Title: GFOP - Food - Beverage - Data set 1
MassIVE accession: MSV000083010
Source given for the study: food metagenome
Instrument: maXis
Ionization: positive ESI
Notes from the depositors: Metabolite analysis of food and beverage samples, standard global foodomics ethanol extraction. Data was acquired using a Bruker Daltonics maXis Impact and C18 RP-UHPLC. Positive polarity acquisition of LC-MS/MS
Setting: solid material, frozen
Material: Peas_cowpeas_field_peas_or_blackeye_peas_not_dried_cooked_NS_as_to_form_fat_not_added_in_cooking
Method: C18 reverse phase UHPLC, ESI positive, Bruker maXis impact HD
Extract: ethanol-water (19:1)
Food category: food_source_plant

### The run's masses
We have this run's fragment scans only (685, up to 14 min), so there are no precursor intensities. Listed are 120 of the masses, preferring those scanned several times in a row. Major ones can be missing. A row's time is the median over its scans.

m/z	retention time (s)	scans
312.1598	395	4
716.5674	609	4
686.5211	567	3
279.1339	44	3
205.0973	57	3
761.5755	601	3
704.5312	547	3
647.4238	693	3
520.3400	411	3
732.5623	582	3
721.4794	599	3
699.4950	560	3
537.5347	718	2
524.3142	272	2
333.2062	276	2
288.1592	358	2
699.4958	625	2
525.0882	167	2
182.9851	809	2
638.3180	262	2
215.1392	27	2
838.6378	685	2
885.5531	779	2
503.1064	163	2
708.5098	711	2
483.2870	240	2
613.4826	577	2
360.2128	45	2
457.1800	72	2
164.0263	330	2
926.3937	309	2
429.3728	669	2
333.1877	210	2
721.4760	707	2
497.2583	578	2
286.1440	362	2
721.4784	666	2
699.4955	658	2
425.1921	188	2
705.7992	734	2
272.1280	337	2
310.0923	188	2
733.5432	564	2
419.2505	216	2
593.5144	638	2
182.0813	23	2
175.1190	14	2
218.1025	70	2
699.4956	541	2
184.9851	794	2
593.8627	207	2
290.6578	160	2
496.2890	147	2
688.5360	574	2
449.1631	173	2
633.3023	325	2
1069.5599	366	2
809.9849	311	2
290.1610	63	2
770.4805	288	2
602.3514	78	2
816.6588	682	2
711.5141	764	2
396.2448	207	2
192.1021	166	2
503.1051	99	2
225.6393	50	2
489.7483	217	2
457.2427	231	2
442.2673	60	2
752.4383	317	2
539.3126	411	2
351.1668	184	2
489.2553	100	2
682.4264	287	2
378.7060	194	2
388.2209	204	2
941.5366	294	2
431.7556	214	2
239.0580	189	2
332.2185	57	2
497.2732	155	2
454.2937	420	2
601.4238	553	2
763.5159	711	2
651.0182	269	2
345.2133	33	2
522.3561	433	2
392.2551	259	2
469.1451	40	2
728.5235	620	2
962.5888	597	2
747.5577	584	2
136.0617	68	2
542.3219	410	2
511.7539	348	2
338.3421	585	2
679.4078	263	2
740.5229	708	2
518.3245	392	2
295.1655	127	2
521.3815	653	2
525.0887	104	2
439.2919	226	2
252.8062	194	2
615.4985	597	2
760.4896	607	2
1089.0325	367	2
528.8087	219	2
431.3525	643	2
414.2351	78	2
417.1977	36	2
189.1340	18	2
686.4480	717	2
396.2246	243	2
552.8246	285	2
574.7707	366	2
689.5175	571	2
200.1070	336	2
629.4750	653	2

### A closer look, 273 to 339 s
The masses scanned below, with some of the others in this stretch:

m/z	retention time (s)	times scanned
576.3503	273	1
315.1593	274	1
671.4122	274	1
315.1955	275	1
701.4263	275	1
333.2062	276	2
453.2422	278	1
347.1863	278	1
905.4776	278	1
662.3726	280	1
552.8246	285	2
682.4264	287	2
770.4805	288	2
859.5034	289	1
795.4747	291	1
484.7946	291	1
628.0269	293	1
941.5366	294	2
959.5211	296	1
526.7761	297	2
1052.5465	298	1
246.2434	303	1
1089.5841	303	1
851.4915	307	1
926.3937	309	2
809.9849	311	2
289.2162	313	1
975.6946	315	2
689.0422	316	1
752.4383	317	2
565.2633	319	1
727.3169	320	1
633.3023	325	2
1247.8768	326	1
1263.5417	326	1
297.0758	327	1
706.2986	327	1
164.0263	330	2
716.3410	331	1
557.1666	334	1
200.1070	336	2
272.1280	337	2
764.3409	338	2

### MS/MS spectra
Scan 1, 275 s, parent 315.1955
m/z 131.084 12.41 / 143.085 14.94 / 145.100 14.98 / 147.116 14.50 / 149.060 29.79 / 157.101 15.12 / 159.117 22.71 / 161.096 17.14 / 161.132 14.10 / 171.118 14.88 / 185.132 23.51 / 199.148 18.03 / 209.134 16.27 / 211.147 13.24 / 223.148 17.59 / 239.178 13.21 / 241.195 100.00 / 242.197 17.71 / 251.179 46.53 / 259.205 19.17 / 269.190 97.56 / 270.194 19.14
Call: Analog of 7beta,18-Dihydroxykaurenolide (C=C1CC23CC1CCC2C1(C)CCCC2(CO)C(=O)OC(C21)C3O); mass difference -18.0106, -H2O. Ion formula C20H27O3+. The formula is firmer than the structure.
Fragment ions: 269.190 C19H25O+ (CH2O2 lost); 251.179 C19H23+ (CH2O2 + H2O lost); 241.195 C18H25+ (C2H2O3 lost); 223.148 C17H19+ (C3H8O3 lost); 199.148 C15H19+; 185.132 C14H17+; 161.132 C12H17+; 161.096 C11H13O+; 159.117 C12H15+; 157.101 C12H13+; 145.100 C11H13+; 143.085 C11H11+

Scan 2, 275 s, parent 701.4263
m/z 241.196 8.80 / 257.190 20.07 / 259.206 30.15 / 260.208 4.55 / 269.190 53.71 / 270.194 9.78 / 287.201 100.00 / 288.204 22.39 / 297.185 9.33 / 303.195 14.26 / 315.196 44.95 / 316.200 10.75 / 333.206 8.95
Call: Composition C40H61O10+; not identified further. Class: Prenol lipids.
Fragment ions: 333.206 C20H29O4+; 315.196 C20H27O3+; 303.195 C19H27O3+; 297.185 C20H25O2+; 287.201 C19H27O2+; 269.190 C19H25O+; 259.206 C18H27O+; 257.190 C18H25O+; 241.196 C18H25+
Ranked candidates for C20H30O5 [2M+H]+: CC1(C(=O)O)CCCC2(C)C3CC(O)C4(CO)CC3(CCC12)CC4=O 0.06; CC1(C(=O)O)CCCC2(C)C1CC(O)C13CC(=O)C(CO)(CCC21)C3 0.04; other 0.90

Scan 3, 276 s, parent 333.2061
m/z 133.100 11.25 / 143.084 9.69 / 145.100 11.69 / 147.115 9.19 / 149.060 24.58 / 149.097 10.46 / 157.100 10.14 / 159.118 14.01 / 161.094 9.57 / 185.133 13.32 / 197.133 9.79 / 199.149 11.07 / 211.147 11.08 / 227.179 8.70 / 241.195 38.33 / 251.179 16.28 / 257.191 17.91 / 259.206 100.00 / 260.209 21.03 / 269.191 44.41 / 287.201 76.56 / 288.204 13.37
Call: C20H29O4+; most likely C20H28O4 as [M+H]+. No structure assigned. Class: Prenol lipids.
Fragment ions: 287.201 C19H27O2+ (CH2O2 lost); 269.191 C19H25O+ (CH2O2 + H2O lost); 259.206 C18H27O+ (C2H2O3 lost); 257.191 C18H25O+ (C2H4O3 lost); 251.179 C19H23+; 241.195 C18H25+ (C2H4O4 lost); 227.179 C17H23+; 211.147 C16H19+; 199.149 C15H19+; 197.133 C15H17+; 185.133 C14H17+; 159.118 C12H15+; 157.100 C12H13+; 149.097 C10H13O+; 149.060 C9H9O2+; 145.100 C11H13+; 133.100 C10H13+

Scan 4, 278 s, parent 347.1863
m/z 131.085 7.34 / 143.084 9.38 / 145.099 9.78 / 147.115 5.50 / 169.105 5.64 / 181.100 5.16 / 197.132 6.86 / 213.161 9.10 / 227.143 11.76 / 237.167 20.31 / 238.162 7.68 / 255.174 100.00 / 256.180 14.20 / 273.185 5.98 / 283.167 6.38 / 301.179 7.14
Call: Tentative composition C20H27O5+.
Fragment ions: 301.179 C19H25O3+ (CH2O2 lost); 273.185 C18H25O2+ (C2H2O3 lost); 255.174 C18H23O+ (C2H4O4 lost); 227.143 C16H19O+; 197.132 C15H17+; 131.085 C10H11+

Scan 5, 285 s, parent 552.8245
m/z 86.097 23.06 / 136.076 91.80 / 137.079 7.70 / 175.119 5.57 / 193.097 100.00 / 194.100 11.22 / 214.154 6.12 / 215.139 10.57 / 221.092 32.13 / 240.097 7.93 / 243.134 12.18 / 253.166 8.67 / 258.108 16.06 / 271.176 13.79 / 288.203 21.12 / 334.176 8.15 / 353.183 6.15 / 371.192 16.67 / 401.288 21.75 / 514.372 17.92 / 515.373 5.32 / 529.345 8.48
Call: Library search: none. No formula scored well. Small ions: 136.076 C8H10NO+, 86.097 C5H12N+. Commonly read as 136.076 (tyrosine immonium), 86.097 (leucine or isoleucine immonium), though other structures fit.

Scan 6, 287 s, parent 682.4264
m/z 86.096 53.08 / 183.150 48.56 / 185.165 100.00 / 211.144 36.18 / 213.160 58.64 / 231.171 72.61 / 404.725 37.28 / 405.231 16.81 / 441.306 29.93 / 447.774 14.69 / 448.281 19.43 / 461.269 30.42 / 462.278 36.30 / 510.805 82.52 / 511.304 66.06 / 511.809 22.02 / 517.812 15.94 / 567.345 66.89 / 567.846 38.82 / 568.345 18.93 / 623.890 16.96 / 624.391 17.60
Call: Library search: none. No formula scored well. Small ions: 86.096 C5H12N+. Commonly read as 86.096 (leucine or isoleucine immonium), though other structures fit.

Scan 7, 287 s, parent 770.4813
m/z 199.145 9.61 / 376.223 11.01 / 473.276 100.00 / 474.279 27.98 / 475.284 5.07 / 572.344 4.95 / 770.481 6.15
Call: C40H64N7O8+; most likely C40H63N7O8 as [M+H]+. No structure assigned. Class: Polypeptides.
Fragment ions: 770.481 C40H64N7O8+ (precursor); 572.344 C30H46N5O6+; 473.276 C25H37N4O5+; 376.223 C20H30N3O4+; 199.145 C10H19N2O2+
Ranked candidates for C40H63N7O8 [M+H]+: CC(C)CC(NC(=O)C(Cc1ccccc1)NC(=O)C1CCCN1C(=O)C1CCCN1C(=O)C(NC(=O)C(NC(=O)C(N)C(C)C)C(C)C)C(C)C)C(=O)O (in silico) 0.15; other 0.85

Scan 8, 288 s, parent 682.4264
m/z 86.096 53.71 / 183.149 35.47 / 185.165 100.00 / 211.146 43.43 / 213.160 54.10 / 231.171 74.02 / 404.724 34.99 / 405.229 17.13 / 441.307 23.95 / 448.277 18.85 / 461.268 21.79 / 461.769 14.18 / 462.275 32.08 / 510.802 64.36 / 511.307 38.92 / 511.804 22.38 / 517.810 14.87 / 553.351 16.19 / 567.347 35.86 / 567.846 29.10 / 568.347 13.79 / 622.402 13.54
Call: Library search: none. No formula scored well. Small ions: 86.096 C5H12N+. Commonly read as 86.096 (leucine or isoleucine immonium), though other structures fit.

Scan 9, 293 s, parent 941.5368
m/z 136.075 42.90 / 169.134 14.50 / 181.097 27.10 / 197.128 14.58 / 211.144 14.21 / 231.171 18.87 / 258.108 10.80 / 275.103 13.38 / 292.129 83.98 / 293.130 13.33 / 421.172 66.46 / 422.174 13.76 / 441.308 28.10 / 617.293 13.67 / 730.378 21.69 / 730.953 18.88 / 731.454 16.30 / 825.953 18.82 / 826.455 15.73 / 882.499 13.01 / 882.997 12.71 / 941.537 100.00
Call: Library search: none. No formula scored well. Small ions: 169.134 C9H17N2O+, 136.075 C8H10NO+. Commonly read as 136.075 (tyrosine immonium), though other structures fit.

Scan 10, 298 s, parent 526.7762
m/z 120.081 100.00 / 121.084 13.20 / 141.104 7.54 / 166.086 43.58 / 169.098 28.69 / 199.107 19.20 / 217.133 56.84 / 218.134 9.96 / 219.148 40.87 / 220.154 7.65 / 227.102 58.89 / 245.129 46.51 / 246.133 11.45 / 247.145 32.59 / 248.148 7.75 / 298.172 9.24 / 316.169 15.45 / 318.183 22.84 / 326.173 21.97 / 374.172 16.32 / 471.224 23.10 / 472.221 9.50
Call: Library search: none. No formula scored well. Small ions: 166.086 C9H12NO2+, 120.081 C8H10N+. Commonly read as 120.081 (phenylalanine immonium), though other structures fit.

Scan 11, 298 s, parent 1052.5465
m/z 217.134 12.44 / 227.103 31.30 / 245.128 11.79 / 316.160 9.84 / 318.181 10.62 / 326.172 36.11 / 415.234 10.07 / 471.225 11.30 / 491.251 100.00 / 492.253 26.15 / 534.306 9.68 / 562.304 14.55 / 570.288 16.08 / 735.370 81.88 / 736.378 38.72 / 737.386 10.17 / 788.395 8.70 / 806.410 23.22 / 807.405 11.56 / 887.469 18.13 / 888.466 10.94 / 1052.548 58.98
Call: [M+H]+ of C55H73N9O12; a weak lead is CC(NC(=O)C(NC(=O)C(N)Cc1ccccc1)C(C)C)C(=O)N1CCCC1C(=O)NC(Cc1ccccc1)C(=O)N1CCCC1C(=O)NC(CCC(=O)O)C(=O)NC(C(=O)NC(Cc1ccccc1)C(=O)O)C(C)C or something close to it. Class: Carboxylic acids and derivatives.
Fragment ions: 1052.548 C55H74N9O12+ (precursor); 318.181 C17H24N3O3+; 245.128 C14H17N2O2+; 217.134 C13H17N2O+

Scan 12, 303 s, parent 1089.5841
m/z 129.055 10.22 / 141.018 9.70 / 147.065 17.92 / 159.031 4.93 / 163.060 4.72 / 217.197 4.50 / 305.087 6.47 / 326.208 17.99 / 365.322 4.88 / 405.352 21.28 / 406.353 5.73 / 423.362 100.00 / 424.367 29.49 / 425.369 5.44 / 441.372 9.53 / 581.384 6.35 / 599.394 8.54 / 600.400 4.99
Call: [M+H]+ of C54H88O22; a weak lead is CC1OC(OC2C(OC3C(OC4CCC5(C)C(CCC6(C)C5CC=C5C7CC(C)(C)CC(OC8OC(C)C(O)C(O)C8O)C7(C)CCC56C)C4(C)CO)OC(C(=O)O)C(O)C3O)OC(CO)C(O)C2O)C(O)C(O)C1O or something close to it.
Fragment ions: 599.394 C36H55O7+; 441.372 C30H49O2+; 423.362 C30H47O+; 405.352 C30H45+; 365.322 C27H41+; 326.208 C18H30O5+•; 305.087 C12H17O9+; 163.060 C6H11O5+; 147.065 C6H11O4+; 141.018 C6H5O4+; 129.055 C6H9O3+
Ranked candidates for C54H88O22 [M+H]+: CC1OC(OC2C(OC3C(OC4CCC5(C)C(CCC6(C)C5CC=C5C7CC(C)(C)CC(OC8OC(C)C(O)C(O)C8O)C7(C)CCC56C)C4(C)CO)OC(C(=O)O)C(O)C3O)OC(CO)C(O)C2O)C(O)C(O)C1O 0.32; other 0.68

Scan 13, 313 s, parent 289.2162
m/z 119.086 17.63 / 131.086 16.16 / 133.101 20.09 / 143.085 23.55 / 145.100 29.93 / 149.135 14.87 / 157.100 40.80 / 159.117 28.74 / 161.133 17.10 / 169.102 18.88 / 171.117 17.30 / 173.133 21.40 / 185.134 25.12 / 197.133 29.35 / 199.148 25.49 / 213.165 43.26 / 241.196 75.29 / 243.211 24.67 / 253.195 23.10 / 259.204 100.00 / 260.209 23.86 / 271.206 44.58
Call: Composition C19H29O2+; not identified further.
Fragment ions: 271.206 C19H27O+ (H2O lost); 253.195 C19H25+ (2 H2O lost); 243.211 C18H27+ (CH2O2 lost); 241.196 C18H25+ (CH4O2 lost); 213.165 C16H21+ (C3H8O2 lost); 199.148 C15H19+ (C4H10O2 lost); 173.133 C13H17+; 171.117 C13H15+; 161.133 C12H17+; 159.117 C12H15+; 157.100 C12H13+; 145.100 C11H13+; 143.085 C11H11+; 133.101 C10H13+; 131.086 C10H11+; 119.086 C9H11+

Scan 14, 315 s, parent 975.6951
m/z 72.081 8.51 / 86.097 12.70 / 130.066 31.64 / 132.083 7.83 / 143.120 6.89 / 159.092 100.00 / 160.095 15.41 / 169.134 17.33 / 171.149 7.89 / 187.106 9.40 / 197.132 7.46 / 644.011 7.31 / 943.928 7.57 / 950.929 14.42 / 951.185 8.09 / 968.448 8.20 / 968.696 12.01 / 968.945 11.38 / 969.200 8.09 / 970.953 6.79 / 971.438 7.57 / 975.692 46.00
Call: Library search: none. No formula scored well. Small ions: 169.134 C9H17N2O+, 159.092 C10H11N2+, 130.066 C9H8N+, 72.081 C4H10N+. Commonly read as 159.092 (tryptophan immonium), 130.066 (indole methylene), though other structures fit.

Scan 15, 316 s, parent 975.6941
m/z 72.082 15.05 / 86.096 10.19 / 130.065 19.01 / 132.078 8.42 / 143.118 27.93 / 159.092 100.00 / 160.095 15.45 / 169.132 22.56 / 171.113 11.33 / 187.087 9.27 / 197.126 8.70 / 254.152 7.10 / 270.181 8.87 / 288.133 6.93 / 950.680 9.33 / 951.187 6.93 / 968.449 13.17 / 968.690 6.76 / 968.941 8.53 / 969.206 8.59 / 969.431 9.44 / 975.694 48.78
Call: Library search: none. No formula scored well. Small ions: 171.113 C8H15N2O2+, 159.092 C10H11N2+, 143.118 C7H15N2O+, 130.065 C9H8N+. Commonly read as 159.092 (tryptophan immonium), 130.065 (indole methylene), though other structures fit.

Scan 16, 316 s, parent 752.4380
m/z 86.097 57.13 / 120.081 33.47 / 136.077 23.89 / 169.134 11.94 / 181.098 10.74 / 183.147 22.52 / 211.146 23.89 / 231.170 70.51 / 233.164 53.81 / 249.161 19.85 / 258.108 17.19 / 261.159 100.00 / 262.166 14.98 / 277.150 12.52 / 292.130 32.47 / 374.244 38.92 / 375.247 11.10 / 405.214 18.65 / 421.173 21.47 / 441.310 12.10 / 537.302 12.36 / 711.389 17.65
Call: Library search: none. No formula scored well. Small ions: 169.134 C9H17N2O+, 120.081 C8H10N+. Commonly read as 120.081 (phenylalanine immonium), though other structures fit.

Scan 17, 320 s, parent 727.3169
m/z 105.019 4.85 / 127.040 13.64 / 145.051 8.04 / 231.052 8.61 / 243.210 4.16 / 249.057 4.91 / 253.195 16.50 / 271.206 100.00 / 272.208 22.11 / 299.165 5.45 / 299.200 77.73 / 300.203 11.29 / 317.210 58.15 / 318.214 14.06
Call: Tentative composition C35H51O16+. Class: Prenol lipids.
Fragment ions: 317.210 C20H29O3+; 299.200 C20H27O2+; 299.165 C19H23O3+; 271.206 C19H27O+; 253.195 C19H25+; 243.210 C18H27+; 127.040 C6H7O3+; 105.019 C3H5O4+

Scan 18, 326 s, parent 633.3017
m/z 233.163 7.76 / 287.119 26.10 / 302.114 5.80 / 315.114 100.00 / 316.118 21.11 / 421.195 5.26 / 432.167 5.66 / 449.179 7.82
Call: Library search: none. Ranked ion formulas (unconfirmed): C32H45N2O11+, score 0.22.

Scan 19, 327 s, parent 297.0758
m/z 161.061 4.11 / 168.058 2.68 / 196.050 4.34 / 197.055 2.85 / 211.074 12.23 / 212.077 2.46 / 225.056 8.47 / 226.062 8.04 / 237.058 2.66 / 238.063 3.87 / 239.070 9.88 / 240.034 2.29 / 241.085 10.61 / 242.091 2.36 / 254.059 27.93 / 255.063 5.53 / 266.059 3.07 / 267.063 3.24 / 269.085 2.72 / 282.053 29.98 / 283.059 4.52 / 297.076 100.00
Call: Tentative composition C17H13O5+. Another ion of the same compound would help confirm this.

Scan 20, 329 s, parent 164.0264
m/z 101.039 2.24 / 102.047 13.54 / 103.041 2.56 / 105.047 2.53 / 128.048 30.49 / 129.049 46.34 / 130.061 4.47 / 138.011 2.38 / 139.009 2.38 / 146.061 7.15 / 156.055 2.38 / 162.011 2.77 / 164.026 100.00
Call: Tentative composition C9H7ClN+.

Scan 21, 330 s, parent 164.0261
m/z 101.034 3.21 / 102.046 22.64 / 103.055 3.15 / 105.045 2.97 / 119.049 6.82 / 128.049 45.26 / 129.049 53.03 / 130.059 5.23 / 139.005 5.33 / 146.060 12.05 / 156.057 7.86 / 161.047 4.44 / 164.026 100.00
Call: Tentative composition C9H7ClN+.

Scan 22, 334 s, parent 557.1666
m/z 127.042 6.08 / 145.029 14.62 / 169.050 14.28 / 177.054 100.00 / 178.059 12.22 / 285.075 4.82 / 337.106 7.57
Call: Composition C28H29O12+; not identified further. Class: Cinnamic acids and derivatives.
Fragment ions: 285.075 C16H13O5+; 177.054 C10H9O3+; 169.050 C8H9O4+; 145.029 C9H5O2+

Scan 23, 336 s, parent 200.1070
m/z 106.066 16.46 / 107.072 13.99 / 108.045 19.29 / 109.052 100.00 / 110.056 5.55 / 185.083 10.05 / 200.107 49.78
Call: [M+H]+ of C13H13NO; a weak lead is 3-(4-methylanilino)phenol, Cc1ccc(Nc2cccc(O)c2)cc1 or something close to it. Class: Benzene and substituted derivatives.
Fragment ions: 200.107 C13H14NO+ (precursor); 185.083 C12H11NO+•; 109.052 C6H7NO+•; 108.045 C6H6NO+ (C7H8 lost); 107.072 C7H9N+•; 106.066 C7H8N+ (C6H6O lost)

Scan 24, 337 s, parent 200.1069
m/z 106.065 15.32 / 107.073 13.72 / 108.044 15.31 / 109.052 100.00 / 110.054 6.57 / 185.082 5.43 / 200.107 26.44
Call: C13H14NO+; most likely C13H13NO as [M+H]+. No structure assigned. Class: Benzene and substituted derivatives.
Fragment ions: 200.107 C13H14NO+ (precursor); 109.052 C6H7NO+•; 108.044 C6H6NO+ (C7H8 lost); 107.073 C7H9N+•; 106.065 C7H8N+ (C6H6O lost)

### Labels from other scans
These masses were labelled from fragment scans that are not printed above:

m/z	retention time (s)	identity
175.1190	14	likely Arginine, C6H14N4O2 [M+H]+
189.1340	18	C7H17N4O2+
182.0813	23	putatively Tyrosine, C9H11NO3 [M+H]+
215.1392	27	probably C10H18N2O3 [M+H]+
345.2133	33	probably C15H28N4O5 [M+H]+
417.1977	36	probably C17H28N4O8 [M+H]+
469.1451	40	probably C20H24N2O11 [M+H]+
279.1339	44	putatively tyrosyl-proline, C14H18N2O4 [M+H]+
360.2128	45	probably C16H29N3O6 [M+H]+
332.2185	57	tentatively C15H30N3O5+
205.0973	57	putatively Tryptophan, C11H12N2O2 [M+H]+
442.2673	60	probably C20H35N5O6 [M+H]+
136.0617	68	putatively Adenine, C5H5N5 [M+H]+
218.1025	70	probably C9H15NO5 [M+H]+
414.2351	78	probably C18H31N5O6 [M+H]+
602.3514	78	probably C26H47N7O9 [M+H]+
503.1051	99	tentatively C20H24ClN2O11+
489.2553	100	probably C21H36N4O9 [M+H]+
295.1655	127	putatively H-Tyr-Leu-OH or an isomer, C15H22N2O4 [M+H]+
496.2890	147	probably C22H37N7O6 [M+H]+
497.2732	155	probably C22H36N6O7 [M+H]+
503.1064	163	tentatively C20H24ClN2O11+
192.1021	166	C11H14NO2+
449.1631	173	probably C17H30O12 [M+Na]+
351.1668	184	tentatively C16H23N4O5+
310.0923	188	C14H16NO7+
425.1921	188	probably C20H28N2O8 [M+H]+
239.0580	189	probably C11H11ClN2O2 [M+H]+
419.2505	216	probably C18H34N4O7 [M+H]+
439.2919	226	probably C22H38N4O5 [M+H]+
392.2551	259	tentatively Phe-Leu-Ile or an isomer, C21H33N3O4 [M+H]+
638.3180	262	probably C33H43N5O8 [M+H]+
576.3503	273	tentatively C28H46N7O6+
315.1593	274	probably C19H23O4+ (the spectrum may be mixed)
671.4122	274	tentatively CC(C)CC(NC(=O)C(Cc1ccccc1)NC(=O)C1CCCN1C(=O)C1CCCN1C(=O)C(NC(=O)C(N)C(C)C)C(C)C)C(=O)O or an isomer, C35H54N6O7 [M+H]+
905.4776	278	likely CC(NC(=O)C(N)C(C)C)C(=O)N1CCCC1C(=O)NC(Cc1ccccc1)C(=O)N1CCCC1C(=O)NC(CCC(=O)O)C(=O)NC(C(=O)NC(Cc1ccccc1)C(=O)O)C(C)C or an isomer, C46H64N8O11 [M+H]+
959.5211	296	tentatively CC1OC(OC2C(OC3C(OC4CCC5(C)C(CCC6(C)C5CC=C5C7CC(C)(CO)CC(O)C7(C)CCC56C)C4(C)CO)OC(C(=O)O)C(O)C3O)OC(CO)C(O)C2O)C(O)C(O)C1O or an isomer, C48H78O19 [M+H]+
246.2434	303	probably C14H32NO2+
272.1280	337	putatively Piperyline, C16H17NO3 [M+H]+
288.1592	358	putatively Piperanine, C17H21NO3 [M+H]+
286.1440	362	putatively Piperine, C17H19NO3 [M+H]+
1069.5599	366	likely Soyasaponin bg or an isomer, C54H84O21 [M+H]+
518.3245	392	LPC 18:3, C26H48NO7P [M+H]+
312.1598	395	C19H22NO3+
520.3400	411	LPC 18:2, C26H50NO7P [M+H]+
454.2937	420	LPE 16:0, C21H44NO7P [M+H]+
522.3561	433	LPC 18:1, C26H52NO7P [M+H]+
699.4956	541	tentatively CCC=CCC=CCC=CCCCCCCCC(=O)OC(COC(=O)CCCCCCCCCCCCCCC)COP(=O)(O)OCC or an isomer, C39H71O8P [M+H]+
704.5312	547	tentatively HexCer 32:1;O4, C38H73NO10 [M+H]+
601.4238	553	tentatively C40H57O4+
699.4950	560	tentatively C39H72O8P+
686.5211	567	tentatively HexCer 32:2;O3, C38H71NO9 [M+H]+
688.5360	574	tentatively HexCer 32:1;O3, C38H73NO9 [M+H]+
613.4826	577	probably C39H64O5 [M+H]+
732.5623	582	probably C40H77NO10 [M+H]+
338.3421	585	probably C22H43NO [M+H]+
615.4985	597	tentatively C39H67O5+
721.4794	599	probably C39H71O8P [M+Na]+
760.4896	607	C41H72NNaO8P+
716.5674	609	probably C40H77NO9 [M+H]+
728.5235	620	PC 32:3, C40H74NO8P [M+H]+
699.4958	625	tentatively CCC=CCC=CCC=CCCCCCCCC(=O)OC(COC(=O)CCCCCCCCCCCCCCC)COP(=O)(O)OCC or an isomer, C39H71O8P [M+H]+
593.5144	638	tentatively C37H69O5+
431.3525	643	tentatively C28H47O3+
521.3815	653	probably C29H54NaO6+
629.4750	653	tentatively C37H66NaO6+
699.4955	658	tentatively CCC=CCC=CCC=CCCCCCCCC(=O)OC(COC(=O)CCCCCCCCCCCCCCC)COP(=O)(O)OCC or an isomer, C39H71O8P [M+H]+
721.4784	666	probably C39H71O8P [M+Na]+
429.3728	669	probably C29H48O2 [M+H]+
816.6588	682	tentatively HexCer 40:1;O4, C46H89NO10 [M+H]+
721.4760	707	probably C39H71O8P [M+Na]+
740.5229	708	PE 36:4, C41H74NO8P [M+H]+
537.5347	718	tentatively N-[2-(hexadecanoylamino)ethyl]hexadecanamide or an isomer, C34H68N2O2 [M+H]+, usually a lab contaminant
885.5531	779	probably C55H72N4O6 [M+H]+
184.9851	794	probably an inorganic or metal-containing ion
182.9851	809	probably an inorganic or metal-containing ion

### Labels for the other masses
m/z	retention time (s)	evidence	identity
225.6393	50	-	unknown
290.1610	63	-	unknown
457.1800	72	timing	probably [2M+Na]+ of the molecule that gives 218.1025 (C9H15NO5)
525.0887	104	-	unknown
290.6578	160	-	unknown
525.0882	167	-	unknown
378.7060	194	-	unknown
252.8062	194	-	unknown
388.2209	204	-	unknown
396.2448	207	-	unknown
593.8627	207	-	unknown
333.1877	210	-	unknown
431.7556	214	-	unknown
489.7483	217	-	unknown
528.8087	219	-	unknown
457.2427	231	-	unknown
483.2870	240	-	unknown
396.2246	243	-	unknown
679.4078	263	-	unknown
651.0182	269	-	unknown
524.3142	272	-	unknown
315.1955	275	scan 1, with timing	probably [M+H-H2O]+ of the molecule that gives 333.2062 (C20H28O4)
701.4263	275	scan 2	C40H61O10+
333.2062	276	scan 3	probably C20H28O4 [M+H]+
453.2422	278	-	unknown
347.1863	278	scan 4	tentatively C20H27O5+
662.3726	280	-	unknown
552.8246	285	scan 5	unknown
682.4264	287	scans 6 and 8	unknown
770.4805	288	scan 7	probably C40H63N7O8 [M+H]+
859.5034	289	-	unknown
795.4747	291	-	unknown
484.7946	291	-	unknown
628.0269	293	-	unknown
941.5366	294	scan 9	unknown
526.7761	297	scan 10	unknown
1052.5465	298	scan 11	tentatively CC(NC(=O)C(NC(=O)C(N)Cc1ccccc1)C(C)C)C(=O)N1CCCC1C(=O)NC(Cc1ccccc1)C(=O)N1CCCC1C(=O)NC(CCC(=O)O)C(=O)NC(C(=O)NC(Cc1ccccc1)C(=O)O)C(C)C or an isomer, C55H73N9O12 [M+H]+
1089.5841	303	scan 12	tentatively CC1OC(OC2C(OC3C(OC4CCC5(C)C(CCC6(C)C5CC=C5C7CC(C)(C)CC(OC8OC(C)C(O)C(O)C8O)C7(C)CCC56C)C4(C)CO)OC(C(=O)O)C(O)C3O)OC(CO)C(O)C2O)C(O)C(O)C1O or an isomer, C54H88O22 [M+H]+
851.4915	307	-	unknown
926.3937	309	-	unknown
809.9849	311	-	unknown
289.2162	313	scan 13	C19H29O2+
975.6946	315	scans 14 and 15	unknown
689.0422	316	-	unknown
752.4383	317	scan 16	unknown
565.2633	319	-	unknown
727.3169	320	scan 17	tentatively C35H51O16+
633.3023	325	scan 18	unknown
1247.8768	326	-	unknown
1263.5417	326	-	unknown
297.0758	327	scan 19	tentatively C17H13O5+
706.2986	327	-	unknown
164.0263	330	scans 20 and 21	tentatively C9H7ClN+
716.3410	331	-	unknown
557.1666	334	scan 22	C28H29O12+
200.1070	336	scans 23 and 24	tentatively 3-(4-methylanilino)phenol or an isomer, C13H13NO [M+H]+
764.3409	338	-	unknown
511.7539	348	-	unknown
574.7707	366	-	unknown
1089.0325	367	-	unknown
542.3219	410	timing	probably [M+Na]+ of the molecule that gives 520.3400 (LPC 18:2)
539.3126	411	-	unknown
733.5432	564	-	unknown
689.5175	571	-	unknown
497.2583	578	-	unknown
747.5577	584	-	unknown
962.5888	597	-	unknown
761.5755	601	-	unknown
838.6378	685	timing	probably [M+Na]+ of the molecule that gives 816.6588 (tentatively HexCer 40:1;O4)
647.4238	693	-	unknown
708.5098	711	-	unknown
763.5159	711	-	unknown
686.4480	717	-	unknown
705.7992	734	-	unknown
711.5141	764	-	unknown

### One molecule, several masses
- At 70 s, 2 masses probably come from one molecule, C9H15NO5: 218.1025 [M+H]+ and 457.1800 [2M+Na]+.
- At 276 s, 2 masses probably come from one molecule, C20H28O4: 333.2062 [M+H]+ and 315.1955 [M+H-H2O]+.
- At 411 s, 2 masses probably come from one molecule, LPC 18:2 (C26H50NO7P): 520.3400 [M+H]+ and 542.3219 [M+Na]+.
- At 682 s, 2 masses probably come from one molecule, tentatively HexCer 40:1;O4 (C46H89NO10): 816.6588 [M+H]+ and 838.6378 [M+Na]+.